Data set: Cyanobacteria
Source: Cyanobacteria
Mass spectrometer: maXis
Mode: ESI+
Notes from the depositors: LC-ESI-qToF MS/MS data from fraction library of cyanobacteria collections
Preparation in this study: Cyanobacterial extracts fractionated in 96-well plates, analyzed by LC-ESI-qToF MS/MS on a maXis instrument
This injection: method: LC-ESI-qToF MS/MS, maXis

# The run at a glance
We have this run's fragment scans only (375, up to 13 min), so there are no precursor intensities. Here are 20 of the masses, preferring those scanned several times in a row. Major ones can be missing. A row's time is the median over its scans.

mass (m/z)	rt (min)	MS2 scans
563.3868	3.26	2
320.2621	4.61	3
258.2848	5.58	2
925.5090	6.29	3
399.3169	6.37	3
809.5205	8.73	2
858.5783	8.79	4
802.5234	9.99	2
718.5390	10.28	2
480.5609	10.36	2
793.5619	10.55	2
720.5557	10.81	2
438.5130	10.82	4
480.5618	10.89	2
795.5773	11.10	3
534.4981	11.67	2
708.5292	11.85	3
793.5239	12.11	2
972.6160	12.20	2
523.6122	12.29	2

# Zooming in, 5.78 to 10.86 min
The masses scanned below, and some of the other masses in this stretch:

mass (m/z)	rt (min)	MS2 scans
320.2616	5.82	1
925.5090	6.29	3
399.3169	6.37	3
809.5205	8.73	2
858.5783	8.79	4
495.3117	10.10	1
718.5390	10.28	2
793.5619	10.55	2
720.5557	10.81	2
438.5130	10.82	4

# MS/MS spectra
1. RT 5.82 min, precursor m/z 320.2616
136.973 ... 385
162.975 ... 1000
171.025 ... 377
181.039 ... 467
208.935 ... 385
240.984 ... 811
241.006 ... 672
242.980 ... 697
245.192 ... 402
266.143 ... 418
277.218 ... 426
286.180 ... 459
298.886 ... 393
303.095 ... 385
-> Best ion formula, uncertain: C20H34NO2+. This scan alone may not settle the call.

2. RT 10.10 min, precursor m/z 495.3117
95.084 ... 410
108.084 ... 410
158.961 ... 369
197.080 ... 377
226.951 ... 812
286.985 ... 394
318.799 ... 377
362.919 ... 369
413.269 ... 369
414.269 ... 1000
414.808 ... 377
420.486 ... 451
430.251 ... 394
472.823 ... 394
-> Best ion formula, uncertain: C29H44NaO5+. Another ion of the same compound would help confirm this.

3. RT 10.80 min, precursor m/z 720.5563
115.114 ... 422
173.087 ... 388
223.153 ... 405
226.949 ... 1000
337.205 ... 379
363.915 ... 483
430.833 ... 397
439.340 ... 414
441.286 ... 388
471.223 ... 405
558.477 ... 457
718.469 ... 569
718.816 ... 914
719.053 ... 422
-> Best ion formula, uncertain: C39H79NO8P+.

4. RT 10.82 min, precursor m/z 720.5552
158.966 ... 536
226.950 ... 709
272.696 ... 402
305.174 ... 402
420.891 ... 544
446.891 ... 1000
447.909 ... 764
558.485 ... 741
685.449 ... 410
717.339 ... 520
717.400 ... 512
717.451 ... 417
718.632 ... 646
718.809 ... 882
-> Best ion formula, uncertain: C39H79NO8P+.

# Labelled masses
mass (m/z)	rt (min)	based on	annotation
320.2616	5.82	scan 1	tentatively C20H34NO2+
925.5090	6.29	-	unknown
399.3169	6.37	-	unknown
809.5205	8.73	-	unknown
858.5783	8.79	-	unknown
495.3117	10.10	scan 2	tentatively C29H44NaO5+
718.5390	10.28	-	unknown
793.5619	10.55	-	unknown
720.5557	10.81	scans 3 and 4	tentatively C39H79NO8P+
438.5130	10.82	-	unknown